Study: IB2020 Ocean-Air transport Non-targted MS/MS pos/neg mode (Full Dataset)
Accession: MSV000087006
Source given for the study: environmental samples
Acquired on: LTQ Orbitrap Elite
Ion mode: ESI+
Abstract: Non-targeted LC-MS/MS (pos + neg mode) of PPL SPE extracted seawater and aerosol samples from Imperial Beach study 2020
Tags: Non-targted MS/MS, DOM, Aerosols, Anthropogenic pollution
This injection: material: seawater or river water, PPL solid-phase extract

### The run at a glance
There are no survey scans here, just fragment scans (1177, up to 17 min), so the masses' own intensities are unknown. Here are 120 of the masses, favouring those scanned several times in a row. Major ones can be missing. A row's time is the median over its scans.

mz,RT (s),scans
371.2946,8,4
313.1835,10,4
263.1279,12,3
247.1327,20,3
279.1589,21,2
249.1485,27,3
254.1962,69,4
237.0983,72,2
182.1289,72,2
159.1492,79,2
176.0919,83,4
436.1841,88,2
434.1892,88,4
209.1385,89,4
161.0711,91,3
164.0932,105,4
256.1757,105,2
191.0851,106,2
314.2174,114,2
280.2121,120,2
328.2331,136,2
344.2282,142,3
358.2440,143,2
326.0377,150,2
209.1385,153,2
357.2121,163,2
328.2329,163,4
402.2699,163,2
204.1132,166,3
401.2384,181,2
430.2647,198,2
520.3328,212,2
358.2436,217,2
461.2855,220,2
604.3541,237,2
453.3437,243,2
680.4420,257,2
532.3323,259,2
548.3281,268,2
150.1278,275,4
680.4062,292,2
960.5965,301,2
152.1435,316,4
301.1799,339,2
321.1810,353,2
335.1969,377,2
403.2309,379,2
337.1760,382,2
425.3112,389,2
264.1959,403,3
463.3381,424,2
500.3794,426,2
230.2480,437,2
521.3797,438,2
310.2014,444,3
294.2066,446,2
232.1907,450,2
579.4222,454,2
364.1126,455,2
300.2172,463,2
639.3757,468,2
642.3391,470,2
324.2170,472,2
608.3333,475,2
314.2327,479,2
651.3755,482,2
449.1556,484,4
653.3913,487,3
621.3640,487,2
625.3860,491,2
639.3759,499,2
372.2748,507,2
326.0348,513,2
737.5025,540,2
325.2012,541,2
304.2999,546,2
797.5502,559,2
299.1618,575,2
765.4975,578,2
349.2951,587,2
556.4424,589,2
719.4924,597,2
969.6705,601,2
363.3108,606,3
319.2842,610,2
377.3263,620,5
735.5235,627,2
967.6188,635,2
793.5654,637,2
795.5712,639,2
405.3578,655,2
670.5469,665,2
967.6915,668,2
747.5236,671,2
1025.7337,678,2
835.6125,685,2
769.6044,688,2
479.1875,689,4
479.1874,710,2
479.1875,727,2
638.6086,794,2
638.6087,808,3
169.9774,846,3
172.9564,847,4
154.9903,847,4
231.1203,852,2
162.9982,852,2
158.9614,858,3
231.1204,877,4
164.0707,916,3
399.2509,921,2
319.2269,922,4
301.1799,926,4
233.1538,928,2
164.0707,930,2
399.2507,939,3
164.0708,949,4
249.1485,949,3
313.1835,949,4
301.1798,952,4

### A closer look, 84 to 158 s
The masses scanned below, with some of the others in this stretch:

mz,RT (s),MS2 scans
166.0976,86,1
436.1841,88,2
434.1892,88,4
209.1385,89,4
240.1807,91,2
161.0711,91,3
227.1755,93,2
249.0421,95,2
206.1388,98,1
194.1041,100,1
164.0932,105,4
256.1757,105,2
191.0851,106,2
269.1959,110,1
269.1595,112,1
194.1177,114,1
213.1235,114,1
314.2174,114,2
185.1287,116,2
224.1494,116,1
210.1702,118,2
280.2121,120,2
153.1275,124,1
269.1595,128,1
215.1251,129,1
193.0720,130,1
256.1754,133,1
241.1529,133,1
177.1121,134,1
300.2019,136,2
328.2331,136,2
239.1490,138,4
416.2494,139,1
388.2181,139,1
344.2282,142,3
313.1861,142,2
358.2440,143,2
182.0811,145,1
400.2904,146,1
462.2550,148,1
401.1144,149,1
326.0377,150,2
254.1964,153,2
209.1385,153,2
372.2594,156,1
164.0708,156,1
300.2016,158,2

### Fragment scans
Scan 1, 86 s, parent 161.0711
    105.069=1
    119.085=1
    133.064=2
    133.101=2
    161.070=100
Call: Best ion formula, uncertain: C9H9N2O+. The call may need more than this one scan.

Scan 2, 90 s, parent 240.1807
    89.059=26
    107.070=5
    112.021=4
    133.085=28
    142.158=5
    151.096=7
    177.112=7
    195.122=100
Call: [M+NH4]+ of C10H22O5, probably 3,6,9,12-Tetraoxatetradecan-1-ol, CCOCCOCCOCCOCCO. (p = 0.72). Class: Organooxygen compounds.
Peak formulas, by exact mass:
- 195.122: C8H19O5+ (loss of C2H7N)
- 177.112: C8H17O4+
- 151.096: C6H15O4+ (loss of C4H11NO)
- 107.070: C4H11O3+
- 89.059: C4H9O2+
Structure candidates for C10H22O5 [M+NH4]+, most likely first:
- 3,6,9,12-Tetraoxatetradecan-1-ol, CCOCCOCCOCCOCCO, p=72%
- not listed, p=28%

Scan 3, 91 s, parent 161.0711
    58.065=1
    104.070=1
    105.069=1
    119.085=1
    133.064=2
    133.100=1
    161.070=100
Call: Best ion formula, uncertain: C9H9N2O+. The call may need more than this one scan.

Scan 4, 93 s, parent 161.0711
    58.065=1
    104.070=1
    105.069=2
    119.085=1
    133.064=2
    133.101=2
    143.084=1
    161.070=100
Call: Best ion formula, uncertain: C9H9N2O+. Another ion of the same compound would help confirm this.

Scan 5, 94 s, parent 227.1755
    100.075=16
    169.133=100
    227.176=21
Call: C12H23N2O2+; most likely C12H22N2O2 as [M+H]+. No structure assigned. (p = 0.85).
Peak formulas, by exact mass:
- 227.176: C12H23N2O2+ (precursor)
- 169.133: C9H17N2O+ (loss of C3H6O)
- 100.075: C5H10NO+

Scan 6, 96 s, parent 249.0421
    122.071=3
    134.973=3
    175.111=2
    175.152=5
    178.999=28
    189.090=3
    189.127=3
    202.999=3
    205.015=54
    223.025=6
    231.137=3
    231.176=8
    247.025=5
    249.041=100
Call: Likely iron adduct ion: FeC8H17O5+. (p = 0.78)

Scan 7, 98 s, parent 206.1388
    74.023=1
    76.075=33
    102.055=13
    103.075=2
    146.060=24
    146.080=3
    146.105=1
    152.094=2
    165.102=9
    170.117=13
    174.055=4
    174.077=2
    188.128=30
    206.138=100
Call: [M+H]+ of C9H19NO4, probably Dexpanthenol, CC(C)(CO)C(O)C(=O)NCCCO. (p = 0.80). Class: Fatty Acyls.
Peak formulas, by exact mass:
- 206.138: C9H20NO4+ (precursor)
- 188.128: C9H18NO3+ (loss of H2O)
- 170.117: C9H16NO2+ (loss of 2 H2O)
- 146.080: C6H12NO3+ (loss of C3H8O)
- 103.075: C5H11O2+
- 102.055: C4H8NO2+
- 76.075: C3H10NO+
- 74.023: C2H4NO2+
Structure candidates for C9H19NO4 [M+H]+, most likely first:
- Dexpanthenol, CC(C)(CO)C(O)C(=O)NCCCO, p=80%
- not listed, p=20%

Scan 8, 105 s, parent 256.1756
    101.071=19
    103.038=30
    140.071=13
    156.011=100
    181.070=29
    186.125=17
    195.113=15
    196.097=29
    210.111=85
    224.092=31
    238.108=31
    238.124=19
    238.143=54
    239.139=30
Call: Best ion formula, uncertain: C10H26NO6+. Another ion of the same compound would help confirm this.

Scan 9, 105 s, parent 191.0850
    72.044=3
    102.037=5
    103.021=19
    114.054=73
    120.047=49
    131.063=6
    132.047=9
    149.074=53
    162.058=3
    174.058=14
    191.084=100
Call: C7H15N2O2S+; most likely C7H14N2O2S as [M+H]+. No structure assigned. (p = 0.90). Class: Carboxylic acids and derivatives.
Peak formulas, by exact mass:
- 191.084: C7H15N2O2S+ (precursor)
- 174.058: C7H12NO2S+ (loss of NH3)
- 162.058: C6H12NO2S+ (loss of CH3N)
- 149.074: C5H13N2OS+ (loss of C2H2O)
- 132.047: C5H10NOS+ (loss of C2H5NO)
- 131.063: C5H11N2S+ (loss of C2H4O2)
- 120.047: C4H10NOS+ (loss of C3H5NO)
- 114.054: C5H8NO2+ (loss of C2H7NS)
- 103.021: C4H7OS+ (loss of C3H8N2O)
- 102.037: C4H8NS+ (loss of C3H7NO2)
- 72.044: C3H6NO+
Structure candidates for C7H14N2O2S [M+H]+, most likely first:
- S-[2-(3-aminopropanoylamino)ethyl] ethanethioate, CC(=O)SCCNC(=O)CCN, p=38%
- CC(=O)NCCC(=O)SCCN (in silico), p=4%
- not listed, p=58%

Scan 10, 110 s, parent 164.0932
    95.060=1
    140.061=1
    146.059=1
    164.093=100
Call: C7H10N5+; most likely C7H9N5 as [M+H]+. No structure assigned.

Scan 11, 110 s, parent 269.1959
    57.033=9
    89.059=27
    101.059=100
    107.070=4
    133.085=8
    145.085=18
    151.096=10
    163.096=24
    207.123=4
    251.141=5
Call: Low-mass fragments fit 151.096 C6H15O4+, 57.033 C3H5O+.

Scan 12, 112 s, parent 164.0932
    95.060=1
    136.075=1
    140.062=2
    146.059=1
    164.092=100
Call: The ion is C7H10N5+. A better scan would help confirm this.

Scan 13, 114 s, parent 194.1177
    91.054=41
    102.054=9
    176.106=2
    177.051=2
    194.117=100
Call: The ion is C11H16NO2+. (p = 0.99).
Peak formulas, by exact mass:
- 194.117: C11H16NO2+ (precursor)
- 176.106: C11H14NO+ (loss of H2O)
- 102.054: C4H8NO2+ (loss of C7H8)
- 91.054: C7H7+

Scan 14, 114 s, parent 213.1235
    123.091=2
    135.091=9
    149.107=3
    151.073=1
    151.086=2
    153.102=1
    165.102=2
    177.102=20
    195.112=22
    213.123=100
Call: C10H17N2O3+; most likely C10H16N2O3 as [M+H]+. No structure assigned. (p = 0.99). Class: Diazines.
Peak formulas, by exact mass:
- 213.123: C10H17N2O3+ (precursor)
- 195.112: C10H15N2O2+ (loss of H2O)
- 177.102: C10H13N2O+ (loss of 2 H2O)
- 165.102: C9H13N2O+ (loss of CH4O2)
- 153.102: C8H13N2O+ (loss of C2H4O2)
- 151.086: C8H11N2O+ (loss of C2H6O2)
- 149.107: C9H13N2+ (loss of CH2O2 + H2O)
- 135.091: C8H11N2+ (loss of C2H6O3)
- 123.091: C7H11N2+ (loss of C3H6O3)
Structure candidates for C10H16N2O3 [M+H]+, most likely first:
- Cc1cnc(C)c(CC(O)C(O)CO)n1 (in silico), p=8%
- 4-(5,6-dimethylpyrazin-2-yl)butane-1,2,3-triol, Cc1ncc(CC(O)C(O)CO)nc1C, p=7%
- Cc1cnc(CC(O)C(O)CO)c(C)n1 (in silico), p=4%
- not listed, p=81%

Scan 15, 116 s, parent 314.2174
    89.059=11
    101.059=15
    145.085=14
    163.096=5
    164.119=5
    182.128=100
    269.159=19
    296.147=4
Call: Best ion formula, uncertain: C13H32NO7+. A better scan would help confirm this.

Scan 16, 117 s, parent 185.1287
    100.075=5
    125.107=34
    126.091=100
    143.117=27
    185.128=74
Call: The ion is C9H17N2O2+. (p = 0.99).
Peak formulas, by exact mass:
- 185.128: C9H17N2O2+ (precursor)
- 143.117: C7H15N2O+ (loss of C2H2O)
- 126.091: C7H12NO+ (loss of C2H5NO)
- 125.107: C7H13N2+ (loss of C2H4O2)
- 100.075: C5H10NO+ (loss of C4H7NO)

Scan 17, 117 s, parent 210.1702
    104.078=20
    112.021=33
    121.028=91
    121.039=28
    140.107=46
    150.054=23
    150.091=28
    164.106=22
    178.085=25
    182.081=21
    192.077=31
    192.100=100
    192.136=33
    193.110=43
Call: Best ion formula, uncertain: C9H24NO4+. Another ion of the same compound would help confirm this.

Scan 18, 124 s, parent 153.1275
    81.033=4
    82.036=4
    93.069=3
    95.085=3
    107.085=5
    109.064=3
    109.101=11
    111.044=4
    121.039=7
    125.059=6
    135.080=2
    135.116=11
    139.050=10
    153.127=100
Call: The ion is C10H17O+. (p = 1.00).
Peak formulas, by exact mass:
- 153.127: C10H17O+ (precursor)
- 135.116: C10H15+ (loss of H2O)
- 109.101: C8H13+ (loss of C2H4O)
- 109.064: C7H9O+ (loss of C3H8)
- 107.085: C8H11+ (loss of C2H6O)
- 95.085: C7H11+ (loss of C3H6O)
- 93.069: C7H9+ (loss of C3H8O)
- 81.033: C5H5O+ (loss of C5H12)
Structure candidates for C10H16O [M+H]+, most likely first:
- dihydrocarvone, C=C(C)C1CCC(C)C(=O)C1, p=12%
- Carveol, C=C(C)C1CC=C(C)C(O)C1, p=7%
- not listed, p=81%

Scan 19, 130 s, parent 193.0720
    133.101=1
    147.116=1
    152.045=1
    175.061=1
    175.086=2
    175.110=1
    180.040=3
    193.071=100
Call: Best ion formula, uncertain: C8H9N4O2+. The call may need more than this one scan.

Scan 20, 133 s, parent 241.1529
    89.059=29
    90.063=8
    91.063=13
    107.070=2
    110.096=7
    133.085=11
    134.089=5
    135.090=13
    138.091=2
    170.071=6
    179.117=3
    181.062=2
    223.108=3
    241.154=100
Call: C12H21N2O3+; most likely C12H20N2O3 as [M+H]+. No structure assigned. (p = 0.76).
Peak formulas, by exact mass:
- 241.154: C12H21N2O3+ (precursor)
- 179.117: C10H15N2O+ (loss of C2H6O2)
- 138.091: C8H12NO+
- 110.096: C7H12N+
- 107.070: C4H11O3+

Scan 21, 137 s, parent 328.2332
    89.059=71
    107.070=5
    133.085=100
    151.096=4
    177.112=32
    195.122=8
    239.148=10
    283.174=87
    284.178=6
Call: [M+NH4]+ of C14H30O7; best candidate, uncertain: CCOCCOCCOCCOCCOCCOCCO. (p = 0.62). Class: Organooxygen compounds.
Peak formulas, by exact mass:
- 283.174: C12H27O7+ (loss of C2H7N)
- 239.148: C10H23O6+ (loss of C4H11NO)
- 195.122: C8H19O5+
- 177.112: C8H17O4+
- 151.096: C6H15O4+
- 133.085: C6H13O3+
- 107.070: C4H11O3+
- 89.059: C4H9O2+
Structure candidates for C14H30O7 [M+NH4]+, most likely first:
- CCOCCOCCOCCOCCOCCOCCO, p=62%
- not listed, p=38%

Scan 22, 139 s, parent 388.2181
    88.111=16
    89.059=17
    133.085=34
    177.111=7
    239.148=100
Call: C15H34NO10+; most likely C15H30O10 as [M+NH4]+. No structure assigned. (p = 0.95). Class: Organooxygen compounds.
Peak formulas, by exact mass:
- 239.148: C10H23O6+
- 177.111: C8H17O4+
- 133.085: C6H13O3+
- 89.059: C4H9O2+
Structure candidates for C15H30O10 [M+NH4]+, most likely first:
- OCCOCCOCCOCCOCCOC1OCC(O)C(O)C1O (in silico), p=16%
- OCCOCCOCCOCCOCCOC1OC(CO)C(O)C1O (in silico), p=3%
- not listed, p=81%

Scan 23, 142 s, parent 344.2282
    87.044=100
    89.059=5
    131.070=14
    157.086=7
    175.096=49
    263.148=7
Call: [M+NH4]+ of C14H30O8; best candidate, uncertain: heptaethylene glycol, OCCOCCOCCOCCOCCOCCOCCO. (p = 0.67).
Peak formulas, by exact mass:
- 263.148: C12H23O6+
- 175.096: C8H15O4+
- 157.086: C8H13O3+
- 131.070: C6H11O3+
- 89.059: C4H9O2+
- 87.044: C4H7O2+
Structure candidates for C14H30O8 [M+NH4]+, most likely first:
- heptaethylene glycol, OCCOCCOCCOCCOCCOCCOCCO, p=67%
- not listed, p=33%

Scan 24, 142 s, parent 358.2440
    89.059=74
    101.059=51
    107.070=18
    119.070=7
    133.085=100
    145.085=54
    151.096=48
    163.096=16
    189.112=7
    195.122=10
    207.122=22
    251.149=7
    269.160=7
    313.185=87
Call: C15H36NO8+; most likely C15H32O8 as [M+NH4]+. No structure assigned. (p = 0.85).
Peak formulas, by exact mass:
- 313.185: C13H29O8+ (loss of C2H7N)
- 195.122: C8H19O5+
- 189.112: C9H17O4+
- 163.096: C7H15O4+
- 151.096: C6H15O4+
- 145.085: C7H13O3+
- 133.085: C6H13O3+
- 119.070: C5H11O3+
- 107.070: C4H11O3+
- 101.059: C5H9O2+
- 89.059: C4H9O2+

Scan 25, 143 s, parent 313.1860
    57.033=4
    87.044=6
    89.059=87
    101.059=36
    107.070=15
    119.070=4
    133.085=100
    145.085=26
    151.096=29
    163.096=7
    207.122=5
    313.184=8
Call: C13H29O8+; most likely C13H28O8 as [M+H]+. No structure assigned. (p = 0.99). Class: Glycerolipids.
Peak formulas, by exact mass:
- 313.184: C13H29O8+ (precursor)
- 207.122: C9H19O5+
- 163.096: C7H15O4+
- 151.096: C6H15O4+
- 145.085: C7H13O3+
- 133.085: C6H13O3+
- 119.070: C5H11O3+
- 107.070: C4H11O3+
- 101.059: C5H9O2+
- 89.059: C4H9O2+
- 87.044: C4H7O2+
- 57.033: C3H5O+

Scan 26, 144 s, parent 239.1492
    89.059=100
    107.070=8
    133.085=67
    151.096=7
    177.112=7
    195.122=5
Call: [M+H]+ of C10H22O6; best candidate, uncertain: pentaethylene glycol, OCCOCCOCCOCCOCCO. (p = 0.61). Class: Organooxygen compounds.
Peak formulas, by exact mass:
- 195.122: C8H19O5+ (loss of C2H4O)
- 177.112: C8H17O4+ (loss of C2H6O2)
- 151.096: C6H15O4+ (loss of C4H8O2)
- 133.085: C6H13O3+
- 107.070: C4H11O3+
- 89.059: C4H9O2+
Structure candidates for C10H22O6 [M+H]+, most likely first:
- pentaethylene glycol, OCCOCCOCCOCCOCCO, p=61%
- not listed, p=39%

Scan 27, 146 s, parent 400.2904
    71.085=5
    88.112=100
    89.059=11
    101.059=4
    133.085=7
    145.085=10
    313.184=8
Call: Low-mass fragments fit 145.085 C7H13O3+, 133.085 C6H13O3+, 89.059 C4H9O2+, 88.112 C5H14N+, 71.085 C5H11+.

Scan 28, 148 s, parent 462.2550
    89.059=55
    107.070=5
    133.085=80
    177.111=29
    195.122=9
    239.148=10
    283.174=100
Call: C18H40NO12+; most likely C18H36O12 as [M+NH4]+. No structure assigned. (p = 0.98). Class: Organooxygen compounds.
Peak formulas, by exact mass:
- 283.174: C12H27O7+
- 239.148: C10H23O6+
- 195.122: C8H19O5+
- 177.111: C8H17O4+
- 133.085: C6H13O3+
- 107.070: C4H11O3+
- 89.059: C4H9O2+
Structure candidates for C18H36O12 [M+NH4]+, most likely first:
- OCCOCCOCCOCCOCCOCCOC1OC(CO)C(O)C(O)C1O (in silico), p=20%
- not listed, p=80%

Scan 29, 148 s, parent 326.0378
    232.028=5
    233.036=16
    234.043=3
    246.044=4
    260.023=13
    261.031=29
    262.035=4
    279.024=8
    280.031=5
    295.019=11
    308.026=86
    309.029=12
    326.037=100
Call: [M+H]+ of C11H11N5O3S2, probably Urothion, CSc1c(C(O)CO)sc2nc3nc(N)[nH]c(=O)c3nc12. (p = 0.77). Class: Pteridines and derivatives.
Peak formulas, by exact mass:
- 326.037: C11H12N5O3S2+ (precursor)
- 308.026: C11H10N5O2S2+ (loss of H2O)
- 295.019: C10H9N5O2S2+•
- 280.031: C10H10N5OS2+ (loss of CH2O2)
- 261.031: C10H7N5O2S+•
- 260.023: C10H6N5O2S+
- 246.044: C10H8N5OS+ (loss of CH4O2S)
- 234.043: C9H8N5OS+ (loss of C2H4O2S)
- 232.028: C9H6N5OS+ (loss of C2H6O2S)
Structure candidates for C11H11N5O3S2 [M+H]+, most likely first:
- Urothion, CSc1c(C(O)CO)sc2nc3nc(N)[nH]c(=O)c3nc12, p=77%
- not listed, p=23%

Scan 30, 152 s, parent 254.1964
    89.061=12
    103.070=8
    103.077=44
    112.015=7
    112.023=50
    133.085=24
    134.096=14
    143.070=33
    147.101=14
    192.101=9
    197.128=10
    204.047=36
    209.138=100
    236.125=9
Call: Best ion formula, uncertain: C11H28NO5+. A better scan would help confirm this. (p = 0.76).
Peak formulas, by exact mass:
- 209.138: C9H21O5+ (loss of C2H7N)
- 133.085: C6H13O3+

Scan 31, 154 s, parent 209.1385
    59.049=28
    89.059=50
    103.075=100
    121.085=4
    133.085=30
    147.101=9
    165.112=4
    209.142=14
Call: The ion is C9H21O5+. (p = 1.00). Class: Organooxygen compounds.
Peak formulas, by exact mass:
- 165.112: C7H17O4+ (loss of C2H4O)
- 147.101: C7H15O3+ (loss of C2H6O2)
- 133.085: C6H13O3+ (loss of C3H8O2)
- 121.085: C5H13O3+ (loss of C4H8O2)
- 103.075: C5H11O2+
- 89.059: C4H9O2+
- 59.049: C3H7O+

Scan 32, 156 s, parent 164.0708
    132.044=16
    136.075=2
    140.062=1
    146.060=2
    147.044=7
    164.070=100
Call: The ion is C9H10NO2+. (p = 1.00).
Peak formulas, by exact mass:
- 164.070: C9H10NO2+ (precursor)
- 147.044: C9H7O2+ (loss of NH3)
- 146.060: C9H8NO+ (loss of H2O)
- 136.075: C8H10NO+ (loss of CO)
- 132.044: C8H6NO+ (loss of CH4O)

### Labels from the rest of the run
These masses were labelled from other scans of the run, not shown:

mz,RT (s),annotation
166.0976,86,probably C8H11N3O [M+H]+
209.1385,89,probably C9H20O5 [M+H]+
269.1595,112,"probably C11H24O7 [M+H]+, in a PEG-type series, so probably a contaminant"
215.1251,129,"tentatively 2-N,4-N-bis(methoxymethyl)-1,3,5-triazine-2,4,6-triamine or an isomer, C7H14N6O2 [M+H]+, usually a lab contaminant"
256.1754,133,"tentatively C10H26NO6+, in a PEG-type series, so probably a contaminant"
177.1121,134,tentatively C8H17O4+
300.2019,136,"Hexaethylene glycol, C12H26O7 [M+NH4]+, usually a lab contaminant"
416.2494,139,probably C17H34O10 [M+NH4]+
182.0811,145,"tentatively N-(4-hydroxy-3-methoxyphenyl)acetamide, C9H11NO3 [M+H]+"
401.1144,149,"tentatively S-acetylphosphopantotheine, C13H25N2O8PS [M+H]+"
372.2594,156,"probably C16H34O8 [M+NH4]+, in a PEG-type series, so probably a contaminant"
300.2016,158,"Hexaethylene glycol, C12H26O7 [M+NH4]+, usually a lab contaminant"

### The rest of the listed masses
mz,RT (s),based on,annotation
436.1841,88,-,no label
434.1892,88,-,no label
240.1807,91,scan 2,"likely 3,6,9,12-Tetraoxatetradecan-1-ol, C10H22O5 [M+NH4]+, usually a lab contaminant"
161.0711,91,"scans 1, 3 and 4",tentatively C9H9N2O+
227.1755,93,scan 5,probably C12H22N2O2 [M+H]+
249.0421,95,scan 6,probably an iron adduct ion
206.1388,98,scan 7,"likely Dexpanthenol, C9H19NO4 [M+H]+"
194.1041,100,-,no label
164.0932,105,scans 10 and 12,probably C7H9N5 [M+H]+
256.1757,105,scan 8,"tentatively C10H26NO6+, in a PEG-type series, so probably a contaminant"
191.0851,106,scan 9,probably C7H14N2O2S [M+H]+
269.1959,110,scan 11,no label
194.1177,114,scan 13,C11H16NO2+
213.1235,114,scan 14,probably C10H16N2O3 [M+H]+
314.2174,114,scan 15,tentatively C13H32NO7+
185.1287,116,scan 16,C9H17N2O2+
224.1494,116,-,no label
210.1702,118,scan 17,tentatively C9H24NO4+
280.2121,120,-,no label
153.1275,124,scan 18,C10H17O+
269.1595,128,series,"probably a PEG-type polymer or detergent, one of a series 44.026 Da apart in neutral mass"
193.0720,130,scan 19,tentatively C8H9N4O2+
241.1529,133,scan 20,probably C12H20N2O3 [M+H]+
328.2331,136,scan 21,"tentatively CCOCCOCCOCCOCCOCCOCCO, C14H30O7 [M+NH4]+, usually a lab contaminant"
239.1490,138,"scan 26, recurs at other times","tentatively pentaethylene glycol, C10H22O6 [M+H]+, usually a lab contaminant (perhaps background, or a peak's tail)"
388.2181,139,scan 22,probably C15H30O10 [M+NH4]+
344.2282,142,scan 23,"tentatively heptaethylene glycol, C14H30O8 [M+NH4]+, usually a lab contaminant"
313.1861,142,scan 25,"probably C13H28O8 [M+H]+, in a PEG-type series, so probably a contaminant"
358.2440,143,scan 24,probably C15H32O8 [M+NH4]+
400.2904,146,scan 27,no label
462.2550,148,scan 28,probably C18H36O12 [M+NH4]+
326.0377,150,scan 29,"likely Urothion, C11H11N5O3S2 [M+H]+"
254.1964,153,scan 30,tentatively C11H28NO5+
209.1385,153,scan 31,C9H21O5+
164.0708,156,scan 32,C9H10NO2+